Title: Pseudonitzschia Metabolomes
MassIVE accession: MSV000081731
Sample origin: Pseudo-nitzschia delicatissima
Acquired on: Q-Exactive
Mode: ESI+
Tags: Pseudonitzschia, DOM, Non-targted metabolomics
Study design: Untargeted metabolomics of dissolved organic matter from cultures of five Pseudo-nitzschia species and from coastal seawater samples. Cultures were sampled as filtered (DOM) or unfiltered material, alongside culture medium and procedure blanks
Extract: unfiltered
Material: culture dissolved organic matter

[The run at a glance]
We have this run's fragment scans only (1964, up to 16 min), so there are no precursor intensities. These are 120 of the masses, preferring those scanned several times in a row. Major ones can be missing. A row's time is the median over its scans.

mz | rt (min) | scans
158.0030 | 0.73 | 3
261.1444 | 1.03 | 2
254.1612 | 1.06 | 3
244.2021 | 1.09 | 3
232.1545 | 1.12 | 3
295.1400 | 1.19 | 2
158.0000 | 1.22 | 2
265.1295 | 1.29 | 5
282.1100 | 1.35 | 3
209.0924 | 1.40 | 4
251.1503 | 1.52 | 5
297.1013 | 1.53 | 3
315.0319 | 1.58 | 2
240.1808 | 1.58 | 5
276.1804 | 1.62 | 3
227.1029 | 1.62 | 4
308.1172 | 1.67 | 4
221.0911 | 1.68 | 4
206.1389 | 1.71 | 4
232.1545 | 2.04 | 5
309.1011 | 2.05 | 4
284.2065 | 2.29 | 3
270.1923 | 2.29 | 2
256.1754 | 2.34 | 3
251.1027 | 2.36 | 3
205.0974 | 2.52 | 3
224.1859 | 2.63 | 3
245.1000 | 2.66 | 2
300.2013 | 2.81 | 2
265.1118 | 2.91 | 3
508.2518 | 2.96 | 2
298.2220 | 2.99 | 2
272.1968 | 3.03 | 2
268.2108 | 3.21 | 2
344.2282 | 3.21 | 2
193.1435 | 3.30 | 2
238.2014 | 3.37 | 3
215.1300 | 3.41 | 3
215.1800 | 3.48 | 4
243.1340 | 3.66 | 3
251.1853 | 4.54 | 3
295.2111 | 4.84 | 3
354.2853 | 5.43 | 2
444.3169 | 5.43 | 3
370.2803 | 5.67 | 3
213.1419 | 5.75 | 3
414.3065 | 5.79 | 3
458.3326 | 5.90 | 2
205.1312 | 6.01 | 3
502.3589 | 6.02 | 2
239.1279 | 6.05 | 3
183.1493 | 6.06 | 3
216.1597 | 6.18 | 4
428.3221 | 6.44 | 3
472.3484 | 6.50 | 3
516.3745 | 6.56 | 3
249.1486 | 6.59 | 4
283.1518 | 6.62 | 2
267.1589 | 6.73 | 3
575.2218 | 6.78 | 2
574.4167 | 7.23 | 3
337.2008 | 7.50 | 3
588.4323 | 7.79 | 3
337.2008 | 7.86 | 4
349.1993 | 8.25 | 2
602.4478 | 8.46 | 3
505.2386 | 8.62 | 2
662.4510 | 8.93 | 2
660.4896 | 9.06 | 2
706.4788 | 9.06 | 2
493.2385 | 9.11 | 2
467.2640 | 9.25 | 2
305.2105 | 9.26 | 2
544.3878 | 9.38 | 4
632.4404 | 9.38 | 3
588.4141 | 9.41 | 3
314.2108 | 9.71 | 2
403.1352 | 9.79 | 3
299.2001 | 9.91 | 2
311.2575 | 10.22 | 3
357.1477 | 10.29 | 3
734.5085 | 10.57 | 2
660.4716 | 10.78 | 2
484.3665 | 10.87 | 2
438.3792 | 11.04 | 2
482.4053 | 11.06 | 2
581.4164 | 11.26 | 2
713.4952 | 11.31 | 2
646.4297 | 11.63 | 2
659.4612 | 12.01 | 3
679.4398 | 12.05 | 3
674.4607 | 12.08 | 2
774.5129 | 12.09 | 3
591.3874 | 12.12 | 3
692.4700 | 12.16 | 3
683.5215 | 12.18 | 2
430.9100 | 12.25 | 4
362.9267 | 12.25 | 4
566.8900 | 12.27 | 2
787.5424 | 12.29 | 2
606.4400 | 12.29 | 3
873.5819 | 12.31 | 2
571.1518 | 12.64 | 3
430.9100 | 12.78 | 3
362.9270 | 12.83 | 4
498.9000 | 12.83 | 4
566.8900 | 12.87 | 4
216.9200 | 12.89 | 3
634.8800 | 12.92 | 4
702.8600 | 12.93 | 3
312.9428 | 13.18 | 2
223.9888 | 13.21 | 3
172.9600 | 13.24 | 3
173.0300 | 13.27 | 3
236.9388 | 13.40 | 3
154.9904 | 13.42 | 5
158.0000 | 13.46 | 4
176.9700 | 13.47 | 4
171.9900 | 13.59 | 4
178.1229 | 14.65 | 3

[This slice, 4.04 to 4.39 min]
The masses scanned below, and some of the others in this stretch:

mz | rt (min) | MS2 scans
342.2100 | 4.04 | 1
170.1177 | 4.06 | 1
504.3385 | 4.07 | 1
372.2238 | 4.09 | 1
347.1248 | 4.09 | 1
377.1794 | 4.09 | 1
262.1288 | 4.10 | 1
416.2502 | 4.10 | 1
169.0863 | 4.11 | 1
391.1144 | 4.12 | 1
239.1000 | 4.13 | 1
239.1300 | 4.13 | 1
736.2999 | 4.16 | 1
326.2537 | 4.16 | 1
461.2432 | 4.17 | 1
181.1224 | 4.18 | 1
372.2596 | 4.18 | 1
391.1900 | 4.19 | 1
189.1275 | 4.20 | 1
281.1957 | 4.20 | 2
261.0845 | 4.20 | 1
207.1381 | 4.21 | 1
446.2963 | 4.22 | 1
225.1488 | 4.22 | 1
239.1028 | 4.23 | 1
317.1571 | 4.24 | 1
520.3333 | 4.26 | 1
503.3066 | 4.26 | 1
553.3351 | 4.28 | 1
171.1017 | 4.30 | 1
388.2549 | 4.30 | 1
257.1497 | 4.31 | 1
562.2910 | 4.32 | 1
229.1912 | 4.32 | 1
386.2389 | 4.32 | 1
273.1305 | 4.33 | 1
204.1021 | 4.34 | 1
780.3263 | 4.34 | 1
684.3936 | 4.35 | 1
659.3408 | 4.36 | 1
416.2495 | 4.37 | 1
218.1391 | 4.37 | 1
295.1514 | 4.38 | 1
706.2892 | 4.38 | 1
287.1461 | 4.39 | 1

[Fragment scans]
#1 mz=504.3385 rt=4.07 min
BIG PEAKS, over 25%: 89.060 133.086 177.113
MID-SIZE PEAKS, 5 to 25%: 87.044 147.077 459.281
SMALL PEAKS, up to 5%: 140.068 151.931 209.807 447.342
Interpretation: Likely formula C22H46O11 ([M+NH4]+, ion C22H50NO11+).
Possible structures for C22H46O11 [M+NH4]+ (probability): CCOCCOCCOCCOCCOCCOCCOCCOCCOCCOCCO, p=0.56; OCCOCCOCCOCCOCCCCOCCOCCOCCOCCOCCO, p=0.03; not listed, p=0.41
Peak formulas, by exact mass: 459.281: C20H43O11+ (loss of C2H7N); 177.113: C8H17O4+; 133.086: C6H13O3+; 89.060: C4H9O2+; 87.044: C4H7O2+

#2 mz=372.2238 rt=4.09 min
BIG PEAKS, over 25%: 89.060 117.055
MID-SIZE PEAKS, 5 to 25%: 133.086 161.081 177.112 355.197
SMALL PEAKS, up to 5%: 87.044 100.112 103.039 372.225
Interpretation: Likely COC(=O)COCCOCCOCCOCCOCCOCCO (C15H30O9, [M+NH4]+).
Possible structures for C15H30O9 [M+NH4]+ (probability): COC(=O)COCCOCCOCCOCCOCCOCCO, p=0.73; O=C(O)CCOCCOCCOCCOCCOCCOCCO, p=0.05; not listed, p=0.22
Peak formulas, by exact mass: 372.225: C15H34NO9+ precursor; 355.197: C15H31O9+ (loss of NH3); 177.112: C8H17O4+ from *CCOCCOCCOCCO; 161.081: C7H13O4+; 133.086: C6H13O3+ from *CCOCCOCCO; 117.055: C5H9O3+; 89.060: C4H9O2+ from *CCOCCO

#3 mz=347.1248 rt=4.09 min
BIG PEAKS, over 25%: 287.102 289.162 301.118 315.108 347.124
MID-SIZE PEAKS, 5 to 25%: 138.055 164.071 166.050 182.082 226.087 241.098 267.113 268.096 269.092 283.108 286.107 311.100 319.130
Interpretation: Likely formula C17H18N2O6 ([M+H]+, ion C17H19N2O6+).
Peak formulas, by exact mass: 347.124: C17H19N2O6+ precursor; 319.130: C16H19N2O5+ (loss of CO); 301.118: C16H17N2O4+ (loss of CH2O2); 287.102: C15H15N2O4+ (loss of C2H4O2); 286.107: C16H16NO4+ (loss of CH3NO2); 283.108: C16H15N2O3+ (loss of CH2O2 + H2O); 269.092: C15H13N2O3+ (loss of C2H6O3); 268.096: C16H14NO3+ (loss of CH5NO3); 267.113: C16H15N2O2+ (loss of CH4O4); 241.098: C14H13N2O2+; 226.087: C14H12NO2+; 182.082: C9H12NO3+; 166.050: C8H8NO3+; 164.071: C9H10NO2+; 138.055: C7H8NO2+

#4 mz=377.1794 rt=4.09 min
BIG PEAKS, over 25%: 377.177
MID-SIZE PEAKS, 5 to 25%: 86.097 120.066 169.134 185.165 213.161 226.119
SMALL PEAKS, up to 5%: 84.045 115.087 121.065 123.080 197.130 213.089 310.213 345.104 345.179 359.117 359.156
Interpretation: Elutes with scan 2, and the two masses fit one molecule, C15H30O9, as [M+NH4]+ there and [M+Na]+ here. Going by this scan only: Small ions: 169.134 C9H17N2O+, 121.065 C8H9O+, 120.066 C4H10NO3+, 115.087 C5H11N2O+, 86.097 C5H12N+, 84.045 C4H6NO+. Possible markers: 86.097 (leucine or isoleucine immonium), 84.045 (glutamate or glutamine fragment). No confident formula. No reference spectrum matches.

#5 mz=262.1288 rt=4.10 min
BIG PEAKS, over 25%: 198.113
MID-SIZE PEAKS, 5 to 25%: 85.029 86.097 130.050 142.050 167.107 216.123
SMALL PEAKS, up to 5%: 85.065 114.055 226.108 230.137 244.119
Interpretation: Likely formula C11H19NO6 ([M+H]+, ion C11H20NO6+).
Peak formulas, by exact mass: 216.123: C10H18NO4+ (loss of CH2O2); 198.113: C10H16NO3+ (loss of CH2O2 + H2O); 167.107: C10H15O2+ (loss of CH5NO4); 142.050: C6H8NO3+; 130.050: C5H8NO3+; 86.097: C5H12N+; 85.065: C5H9O+; 85.029: C4H5O2+

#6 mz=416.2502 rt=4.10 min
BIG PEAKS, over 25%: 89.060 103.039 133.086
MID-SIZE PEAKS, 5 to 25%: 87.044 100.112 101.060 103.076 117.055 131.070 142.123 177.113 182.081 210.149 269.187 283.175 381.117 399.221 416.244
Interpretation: Likely formula C17H34O10 ([M+NH4]+, ion C17H38NO10+).
Possible structures for C17H34O10 [M+NH4]+ (probability): COC(=O)COCCOCCOCCOCCOCCOCCOCCO, p=0.37; O=C(O)CCOCCOCCOCCOCCOCCOCCOCCO, p=0.07; not listed, p=0.56
Peak formulas, by exact mass: 283.175: C12H27O7+; 210.149: C12H20NO2+; 182.081: C9H12NO3+; 177.113: C8H17O4+; 133.086: C6H13O3+; 131.070: C6H11O3+; 117.055: C5H9O3+; 103.076: C5H11O2+; 103.039: C4H7O3+; 101.060: C5H9O2+; 89.060: C4H9O2+; 87.044: C4H7O2+

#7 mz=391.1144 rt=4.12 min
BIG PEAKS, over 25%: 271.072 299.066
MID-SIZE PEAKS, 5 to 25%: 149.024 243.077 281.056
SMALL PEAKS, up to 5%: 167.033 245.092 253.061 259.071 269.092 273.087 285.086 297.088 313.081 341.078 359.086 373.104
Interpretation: Likely formula C18H18N2O8 ([M+H]+, ion C18H19N2O8+).
Peak formulas, by exact mass: 313.081: C16H13N2O5+ (loss of C2H6O3); 299.066: C15H11N2O5+ (loss of C3H8O3); 281.056: C15H9N2O4+; 271.072: C14H11N2O4+; 245.092: C13H13N2O3+; 243.077: C13H11N2O3+; 149.024: C8H5O3+

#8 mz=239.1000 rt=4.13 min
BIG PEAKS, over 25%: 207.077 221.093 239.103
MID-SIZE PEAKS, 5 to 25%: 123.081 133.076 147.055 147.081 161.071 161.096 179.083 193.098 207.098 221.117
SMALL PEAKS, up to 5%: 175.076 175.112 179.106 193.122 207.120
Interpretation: Likely formula C11H14N2O4 ([M+H]+, ion C11H15N2O4+).
Peak formulas, by exact mass: 239.103: C11H15N2O4+ precursor; 221.093: C11H13N2O3+ (loss of H2O); 207.077: C10H11N2O3+ (loss of CH4O); 193.098: C10H13N2O2+ (loss of CH2O2); 179.083: C9H11N2O2+ (loss of C2H4O2); 161.071: C9H9N2O+ (loss of C2H6O3); 147.081: C10H11O+ (loss of CH4N2O3); 147.055: C8H7N2O+ (loss of C3H8O3); 133.076: C8H9N2+; 123.081: C8H11O+

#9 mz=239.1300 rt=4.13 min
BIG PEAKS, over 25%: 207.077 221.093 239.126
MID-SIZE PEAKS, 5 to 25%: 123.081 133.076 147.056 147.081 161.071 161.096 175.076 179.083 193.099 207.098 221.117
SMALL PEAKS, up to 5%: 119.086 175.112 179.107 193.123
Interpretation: Small ions: 133.076 C8H9N2+, 123.081 C8H11O+. No confident formula. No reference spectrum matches.

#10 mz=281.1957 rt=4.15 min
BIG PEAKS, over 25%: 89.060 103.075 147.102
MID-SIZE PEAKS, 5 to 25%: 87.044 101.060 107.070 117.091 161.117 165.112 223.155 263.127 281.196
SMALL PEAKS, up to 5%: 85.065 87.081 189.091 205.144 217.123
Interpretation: Likely formula C13H28O6 ([M+H]+, ion C13H29O6+). Class: Organooxygen compounds.
Peak formulas, by exact mass: 281.196: C13H29O6+ precursor; 223.155: C10H23O5+ (loss of C3H6O); 205.144: C10H21O4+ (loss of C3H8O2); 165.112: C7H17O4+; 161.117: C8H17O3+; 147.102: C7H15O3+; 117.091: C6H13O2+; 107.070: C4H11O3+; 103.075: C5H11O2+; 101.060: C5H9O2+; 89.060: C4H9O2+; 87.044: C4H7O2+

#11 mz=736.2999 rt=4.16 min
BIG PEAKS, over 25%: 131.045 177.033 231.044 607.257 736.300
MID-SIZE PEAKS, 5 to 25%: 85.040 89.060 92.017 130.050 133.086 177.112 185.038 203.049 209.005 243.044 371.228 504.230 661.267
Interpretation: Precursor loses C2H5NO2 to 661.267, C5H7NO3 to 607.257. Small ions: 133.086 C6H13O3+, 130.050 C5H8NO3+, 89.060 C4H9O2+, 85.040 C3H5N2O+. Possible markers: 133.086 (polyethylene glycol unit), 89.060 (polyethylene glycol unit). Candidate ion formulas, none certain: C28H46N7O16+ 0.15. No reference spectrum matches.

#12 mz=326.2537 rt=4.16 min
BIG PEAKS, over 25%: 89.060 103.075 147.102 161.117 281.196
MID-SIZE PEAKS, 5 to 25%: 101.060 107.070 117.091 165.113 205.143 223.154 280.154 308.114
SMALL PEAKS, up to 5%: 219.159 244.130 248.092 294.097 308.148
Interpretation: Tentative composition C15H36NO6+.
Peak formulas, by exact mass: 281.196: C13H29O6+ (loss of C2H7N); 223.154: C10H23O5+; 165.113: C7H17O4+; 161.117: C8H17O3+; 147.102: C7H15O3+; 117.091: C6H13O2+; 107.070: C4H11O3+; 103.075: C5H11O2+; 101.060: C5H9O2+; 89.060: C4H9O2+

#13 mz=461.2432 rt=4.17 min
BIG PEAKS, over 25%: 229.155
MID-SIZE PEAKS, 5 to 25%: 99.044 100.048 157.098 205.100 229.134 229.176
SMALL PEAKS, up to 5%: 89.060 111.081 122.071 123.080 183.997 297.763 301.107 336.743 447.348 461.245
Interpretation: Likely formula C20H36N4O6S ([M+H]+, ion C20H37N4O6S+).
Possible structures for C20H36N4O6S [M+H]+ (probability): CCC(C)C(NC(=O)C1CCCN1C(=O)C(CCSC)NC(=O)C(N)C(C)O)C(=O)O (in silico), p=0.13; CSCCC(NC(=O)C(N)C(C)O)C(=O)N1CCCC1C(=O)NC(CC(C)C)C(=O)O (in silico), p=0.06; not listed, p=0.81
Peak formulas, by exact mass: 461.245: C20H37N4O6S+ precursor; 229.155: C11H21N2O3+; 229.134: C14H17N2O+; 205.100: C8H17N2O2S+; 157.098: C7H13N2O2+; 99.044: C5H7O2+

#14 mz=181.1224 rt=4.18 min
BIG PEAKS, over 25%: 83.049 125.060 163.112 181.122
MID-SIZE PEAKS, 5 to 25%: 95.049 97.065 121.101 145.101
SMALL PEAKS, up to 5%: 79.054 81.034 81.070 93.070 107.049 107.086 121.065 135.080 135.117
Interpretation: Likely formula C11H16O2 ([M+H]+, ion C11H17O2+).
Possible structures for C11H16O2 [M+H]+ (probability): 3-methyl-1-(7-oxabicyclo[2.2.1]heptan-2-yl)but-2-en-1-one, CC(C)=CC(=O)C1CC2CCC1O2, p=0.10; 2,2-dimethyl-5,6,7,8-tetrahydro-3H-chromen-4-one, CC1(C)CC(=O)C2=C(CCCC2)O1, p=0.06; CC(C)=CC(=O)CC1CCCC1=O (in silico), p=0.03; not listed, p=0.81
Peak formulas, by exact mass: 181.122: C11H17O2+ precursor; 163.112: C11H15O+ (loss of H2O); 145.101: C11H13+ (loss of 2 H2O); 125.060: C7H9O2+ (loss of C4H8); 121.101: C9H13+ (loss of C2H4O2); 107.086: C8H11+ (loss of C3H6O2); 97.065: C6H9O+ (loss of C5H8O); 95.049: C6H7O+ (loss of C5H10O); 83.049: C5H7O+ (loss of C6H10O)

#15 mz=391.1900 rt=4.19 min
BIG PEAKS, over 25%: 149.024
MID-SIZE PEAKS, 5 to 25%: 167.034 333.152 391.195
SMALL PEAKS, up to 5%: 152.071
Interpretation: Candidate ion formulas, none certain: C17H31N2O6S+ 0.10. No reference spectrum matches.

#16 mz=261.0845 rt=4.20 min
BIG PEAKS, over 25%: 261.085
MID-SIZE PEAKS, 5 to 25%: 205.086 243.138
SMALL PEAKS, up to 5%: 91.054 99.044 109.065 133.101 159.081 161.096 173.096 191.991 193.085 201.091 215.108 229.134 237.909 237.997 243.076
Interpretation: Tentative composition C11H14N2NaO4+. This ion alone may not settle the call.

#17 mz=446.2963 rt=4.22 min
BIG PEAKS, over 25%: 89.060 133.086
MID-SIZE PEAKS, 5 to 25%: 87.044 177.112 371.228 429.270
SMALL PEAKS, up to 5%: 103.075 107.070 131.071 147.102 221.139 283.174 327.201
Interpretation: Likely formula C19H40O10 ([M+NH4]+, ion C19H44NO10+).
Possible structures for C19H40O10 [M+NH4]+ (probability): CC(O)COCCOCCOCCOCCOCCOCCOCCOCCO, p=0.27; CC(CO)OCCOCCOCCOCCOCCOCCOCCOCCO (in silico), p=0.09; nonaethylene glycol monomethyl ether, COCCOCCOCCOCCOCCOCCOCCOCCOCCO, p=0.07; OCCCOCCOCCOCCOCCOCCOCCOCCOCCO (in silico), p=0.04; not listed, p=0.53
Peak formulas, by exact mass: 429.270: C19H41O10+ (loss of NH3); 371.228: C16H35O9+ (loss of C3H9NO); 177.112: C8H17O4+; 133.086: C6H13O3+; 89.060: C4H9O2+; 87.044: C4H7O2+

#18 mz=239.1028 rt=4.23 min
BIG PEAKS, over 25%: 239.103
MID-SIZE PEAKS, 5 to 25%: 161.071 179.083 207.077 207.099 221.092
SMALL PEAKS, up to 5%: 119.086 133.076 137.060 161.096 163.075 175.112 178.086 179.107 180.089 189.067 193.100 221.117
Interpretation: Likely formula C11H14N2O4 ([M+H]+, ion C11H15N2O4+).
Possible structures for C11H14N2O4 [M+H]+ (probability): 3-[5-(3-methoxy-3-oxopropyl)pyrazin-2-yl]propanoic acid, COC(=O)CCc1cnc(CCC(=O)O)cn1, p=0.17; not listed, p=0.83
Peak formulas, by exact mass: 239.103: C11H15N2O4+ precursor; 221.092: C11H13N2O3+ (loss of H2O); 207.077: C10H11N2O3+ (loss of CH4O); 180.089: C9H12N2O2+•; 178.086: C10H12NO2+ (loss of CH3NO2); 161.071: C9H9N2O+ (loss of C2H6O3); 137.060: C8H9O2+; 133.076: C8H9N2+; 119.086: C9H11+

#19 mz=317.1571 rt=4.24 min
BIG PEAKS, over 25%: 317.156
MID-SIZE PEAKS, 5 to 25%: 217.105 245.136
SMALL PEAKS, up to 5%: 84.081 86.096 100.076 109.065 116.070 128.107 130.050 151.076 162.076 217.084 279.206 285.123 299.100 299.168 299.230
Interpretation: Small ions: 86.096 C5H12N+, 84.081 C5H10N+. No confident formula. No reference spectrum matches.

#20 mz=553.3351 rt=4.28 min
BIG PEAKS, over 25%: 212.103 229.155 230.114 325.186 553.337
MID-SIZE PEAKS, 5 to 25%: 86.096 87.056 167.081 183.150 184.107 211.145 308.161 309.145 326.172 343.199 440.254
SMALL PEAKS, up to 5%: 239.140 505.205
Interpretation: Likely formula C26H44N6O7 ([M+H]+, ion C26H45N6O7+).
Peak formulas, by exact mass: 553.337: C26H45N6O7+ precursor; 440.254: C25H34N3O4+; 343.199: C15H27N4O5+; 309.145: C15H21N2O5+; 308.161: C15H22N3O4+; 230.114: C9H16N3O4+; 229.155: C11H21N2O3+; 212.103: C9H14N3O3+; 211.145: C11H19N2O2+; 184.107: C8H14N3O2+; 183.150: C10H19N2O+; 167.081: C8H11N2O2+; 87.056: C3H7N2O+; 86.096: C5H12N+

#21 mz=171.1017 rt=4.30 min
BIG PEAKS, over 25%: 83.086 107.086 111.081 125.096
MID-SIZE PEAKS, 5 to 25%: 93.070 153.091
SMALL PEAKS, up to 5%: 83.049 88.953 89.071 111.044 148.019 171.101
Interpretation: Composition C9H15O3+; not identified further.
Peak formulas, by exact mass: 171.101: C9H15O3+ precursor; 153.091: C9H13O2+ (loss of H2O); 125.096: C8H13O+ (loss of CH2O2); 111.081: C7H11O+ (loss of C2H4O2); 107.086: C8H11+ (loss of CH2O2 + H2O); 93.070: C7H9+ (loss of C2H6O3); 83.086: C6H11+ (loss of C3H4O3)

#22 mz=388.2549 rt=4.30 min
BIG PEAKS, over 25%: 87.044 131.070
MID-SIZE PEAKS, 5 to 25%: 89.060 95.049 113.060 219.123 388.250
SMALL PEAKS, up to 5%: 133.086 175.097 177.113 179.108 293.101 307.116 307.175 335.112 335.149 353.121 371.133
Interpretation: [M+NH4]+ of C16H34O9; best candidate, uncertain: Octaethylene glycol, OCCOCCOCCOCCOCCOCCOCCOCCO.
Possible structures for C16H34O9 [M+NH4]+ (probability): Octaethylene glycol, OCCOCCOCCOCCOCCOCCOCCOCCO, p=0.57; not listed, p=0.43
Peak formulas, by exact mass: 131.070: C6H11O3+; 113.060: C6H9O2+; 95.049: C6H7O+; 89.060: C4H9O2+; 87.044: C4H7O2+

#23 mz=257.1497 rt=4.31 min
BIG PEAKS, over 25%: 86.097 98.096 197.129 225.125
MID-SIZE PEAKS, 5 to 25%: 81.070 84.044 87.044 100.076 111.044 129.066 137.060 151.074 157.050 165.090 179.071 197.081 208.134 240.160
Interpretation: Tentative composition C12H21N2O4+.
Peak formulas, by exact mass: 197.129: C10H17N2O2+ (loss of C2H4O2); 197.081: C10H13O4+ (loss of C2H8N2); 179.071: C10H11O3+; 157.050: C7H9O4+; 137.060: C8H9O2+; 129.066: C5H9N2O2+; 111.044: C6H7O2+; 100.076: C5H10NO+; 98.096: C6H12N+; 87.044: C4H7O2+; 86.097: C5H12N+; 84.044: C4H6NO+; 81.070: C6H9+

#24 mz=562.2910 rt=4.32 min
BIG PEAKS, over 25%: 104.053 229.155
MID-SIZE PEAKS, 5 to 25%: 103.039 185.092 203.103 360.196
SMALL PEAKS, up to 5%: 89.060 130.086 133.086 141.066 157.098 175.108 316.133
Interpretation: Likely formula C24H43N5O8S ([M+H]+, ion C24H44N5O8S+).
Possible structures for C24H43N5O8S [M+H]+ (probability): CSCCC(NC(=O)C(NC(=O)C(N)C(C)O)C(C)O)C(=O)N1CCCC1C(=O)NC(CC(C)C)C(=O)O (in silico), p=0.07; CCC(C)C(NC(=O)C1CCCN1C(=O)C(CCSC)NC(=O)C(NC(=O)C(N)C(C)O)C(C)O)C(=O)O (in silico), p=0.05; not listed, p=0.88
Peak formulas, by exact mass: 360.196: C16H30N3O4S+; 229.155: C11H21N2O3+; 203.103: C8H15N2O4+; 185.092: C8H13N2O3+; 133.086: C6H13O3+; 104.053: C4H10NS+; 103.039: C4H7O3+; 89.060: C4H9O2+

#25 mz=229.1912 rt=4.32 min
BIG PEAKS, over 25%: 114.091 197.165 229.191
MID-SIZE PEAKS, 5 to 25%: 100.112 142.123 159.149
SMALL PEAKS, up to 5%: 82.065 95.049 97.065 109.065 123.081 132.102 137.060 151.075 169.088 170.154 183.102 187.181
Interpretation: Likely formula C12H24N2O2 ([M+H]+, ion C12H25N2O2+).
Possible structures for C12H24N2O2 [M+H]+ (probability): N-(6-acetamidohexyl)butanamide, CCCC(=O)NCCCCCCNC(C)=O, p=0.20; not listed, p=0.80
Peak formulas, by exact mass: 229.191: C12H25N2O2+ precursor; 197.165: C11H21N2O+ (loss of CH4O); 159.149: C8H19N2O+ (loss of C4H6O); 142.123: C8H16NO+ (loss of C4H9NO); 114.091: C6H12NO+; 100.112: C6H14N+

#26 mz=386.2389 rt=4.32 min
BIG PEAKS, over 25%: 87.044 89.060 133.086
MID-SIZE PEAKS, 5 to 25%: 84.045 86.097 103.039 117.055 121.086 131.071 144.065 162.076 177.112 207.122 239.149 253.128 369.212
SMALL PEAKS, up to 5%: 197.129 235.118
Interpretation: Likely formula C16H32O9 ([M+NH4]+, ion C16H36NO9+).
Possible structures for C16H32O9 [M+NH4]+ (probability): COC(=O)CCOCCOCCOCCOCCOCCOCCO, p=0.18; COCCOCCOCCOCCOCCOCCOCC(=O)OC, p=0.04; COCCOCCOCCOCCOCCOCCOCCC(=O)O, p=0.03; not listed, p=0.75
Peak formulas, by exact mass: 369.212: C16H33O9+ (loss of NH3); 253.128: C10H21O7+; 239.149: C10H23O6+; 207.122: C9H19O5+; 177.112: C8H17O4+; 162.076: C6H12NO4+; 133.086: C6H13O3+; 131.071: C6H11O3+; 121.086: C5H13O3+; 117.055: C5H9O3+; 103.039: C4H7O3+; 89.060: C4H9O2+; 87.044: C4H7O2+

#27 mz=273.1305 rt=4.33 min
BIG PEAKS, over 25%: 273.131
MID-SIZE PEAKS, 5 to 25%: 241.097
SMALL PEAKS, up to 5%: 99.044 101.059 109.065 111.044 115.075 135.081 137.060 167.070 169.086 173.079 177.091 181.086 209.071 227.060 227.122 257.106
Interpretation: Tentative composition C11H22NaO6+. This ion alone may not settle the call.

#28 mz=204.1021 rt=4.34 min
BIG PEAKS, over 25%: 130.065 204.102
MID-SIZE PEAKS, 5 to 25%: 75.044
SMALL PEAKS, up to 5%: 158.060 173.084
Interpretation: Composition C12H14NO2+; not identified further.
Peak formulas, by exact mass: 204.102: C12H14NO2+ precursor; 130.065: C9H8N+ (loss of C3H6O2); 75.044: C3H7O2+

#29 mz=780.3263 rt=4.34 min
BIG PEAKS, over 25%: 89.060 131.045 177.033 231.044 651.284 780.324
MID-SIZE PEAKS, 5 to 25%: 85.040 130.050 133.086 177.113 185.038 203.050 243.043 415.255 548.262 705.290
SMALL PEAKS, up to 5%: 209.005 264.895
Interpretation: Precursor loses C5H7NO3 to 651.284. Small ions: 133.086 C6H13O3+, 130.050 C5H8NO3+, 89.060 C4H9O2+, 85.040 C3H5N2O+. Possible markers: 133.086 (polyethylene glycol unit), 89.060 (polyethylene glycol unit). No confident formula. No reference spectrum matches.

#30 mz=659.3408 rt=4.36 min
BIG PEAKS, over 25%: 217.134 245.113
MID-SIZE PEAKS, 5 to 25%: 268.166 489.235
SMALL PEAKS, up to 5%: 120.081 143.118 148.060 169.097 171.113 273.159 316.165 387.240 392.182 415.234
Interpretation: [M+H]+ of C32H46N6O9; probably CC(NC(=O)C(N)C(C)C)C(=O)N1CCCC1C(=O)NC(Cc1ccccc1)C(=O)N1CCCC1C(=O)NC(CCC(=O)O)C(=O)O or a near isomer.
Peak formulas, by exact mass: 489.235: C24H33N4O7+; 387.240: C21H31N4O3+; 268.166: C13H22N3O3+; 245.113: C10H17N2O5+; 217.134: C13H17N2O+

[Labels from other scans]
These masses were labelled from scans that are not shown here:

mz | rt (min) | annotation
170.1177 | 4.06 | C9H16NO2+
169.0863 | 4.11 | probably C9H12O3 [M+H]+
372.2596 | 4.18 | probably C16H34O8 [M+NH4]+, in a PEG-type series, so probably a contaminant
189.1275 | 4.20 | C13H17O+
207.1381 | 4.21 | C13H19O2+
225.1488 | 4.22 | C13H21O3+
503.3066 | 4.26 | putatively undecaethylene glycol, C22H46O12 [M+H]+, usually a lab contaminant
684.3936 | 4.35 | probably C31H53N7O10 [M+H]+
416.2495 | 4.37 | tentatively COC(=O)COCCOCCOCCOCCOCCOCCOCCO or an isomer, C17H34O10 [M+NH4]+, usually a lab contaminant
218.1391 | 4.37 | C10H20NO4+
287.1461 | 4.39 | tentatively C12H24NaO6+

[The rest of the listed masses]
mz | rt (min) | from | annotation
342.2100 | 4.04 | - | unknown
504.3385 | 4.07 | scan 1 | probably C22H46O11 [M+NH4]+, in a PEG-type series, so probably a contaminant
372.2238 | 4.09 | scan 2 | likely COC(=O)COCCOCCOCCOCCOCCOCCO, C15H30O9 [M+NH4]+, usually a lab contaminant
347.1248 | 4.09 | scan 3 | probably C17H18N2O6 [M+H]+
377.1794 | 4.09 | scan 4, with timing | probably [M+Na]+ of the molecule that gives 372.2238 (likely COC(=O)COCCOCCOCCOCCOCCOCCO), usually a lab contaminant
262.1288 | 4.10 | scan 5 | probably C11H19NO6 [M+H]+
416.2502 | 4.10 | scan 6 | probably C17H34O10 [M+NH4]+
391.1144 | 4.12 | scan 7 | probably C18H18N2O8 [M+H]+
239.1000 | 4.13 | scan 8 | probably C11H14N2O4 [M+H]+
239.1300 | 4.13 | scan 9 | unknown
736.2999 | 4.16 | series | probably an ethoxylated polymer, in a series 44.026 Da apart in neutral mass
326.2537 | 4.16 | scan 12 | tentatively C15H36NO6+
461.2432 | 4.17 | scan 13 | probably C20H36N4O6S [M+H]+
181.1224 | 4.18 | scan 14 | probably C11H16O2 [M+H]+
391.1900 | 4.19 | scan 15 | unknown
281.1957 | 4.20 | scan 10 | probably C13H28O6 [M+H]+
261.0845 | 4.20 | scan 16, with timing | probably [M+Na]+ of the molecule that gives 239.1028 (C11H14N2O4)
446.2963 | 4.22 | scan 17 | probably C19H40O10 [M+NH4]+, in a PEG-type series, so probably a contaminant
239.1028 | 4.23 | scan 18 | probably C11H14N2O4 [M+H]+
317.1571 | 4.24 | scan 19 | unknown
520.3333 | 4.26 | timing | probably [M+NH4]+ of the molecule that gives 503.3066 (putatively undecaethylene glycol), usually a lab contaminant
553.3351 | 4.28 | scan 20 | probably C26H44N6O7 [M+H]+
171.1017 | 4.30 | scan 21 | C9H15O3+
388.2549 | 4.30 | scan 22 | tentatively Octaethylene glycol, C16H34O9 [M+NH4]+, usually a lab contaminant
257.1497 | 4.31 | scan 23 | tentatively C12H21N2O4+
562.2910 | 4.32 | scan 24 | probably C24H43N5O8S [M+H]+
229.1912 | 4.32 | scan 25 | probably C12H24N2O2 [M+H]+
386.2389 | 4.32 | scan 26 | probably C16H32O9 [M+NH4]+
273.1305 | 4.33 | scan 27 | tentatively C11H22NaO6+
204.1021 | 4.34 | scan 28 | C12H14NO2+
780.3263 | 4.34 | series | probably an ethoxylated polymer, in a series 44.026 Da apart in neutral mass
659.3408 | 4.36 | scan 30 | likely CC(NC(=O)C(N)C(C)C)C(=O)N1CCCC1C(=O)NC(Cc1ccccc1)C(=O)N1CCCC1C(=O)NC(CCC(=O)O)C(=O)O or an isomer, C32H46N6O9 [M+H]+
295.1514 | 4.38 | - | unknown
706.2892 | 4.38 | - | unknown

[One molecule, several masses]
- At 4.09 min, 2 masses probably come from one molecule, likely COC(=O)COCCOCCOCCOCCOCCOCCO (C15H30O9), usually a lab contaminant: 372.2238 [M+NH4]+ and 377.1794 [M+Na]+.
- At 4.23 min, 2 masses probably come from one molecule, C11H14N2O4: 239.1028 [M+H]+ and 261.0845 [M+Na]+.
- At 4.26 min, 2 masses probably come from one molecule, putatively undecaethylene glycol (C22H46O12), usually a lab contaminant: 503.3066 [M+H]+ and 520.3333 [M+NH4]+.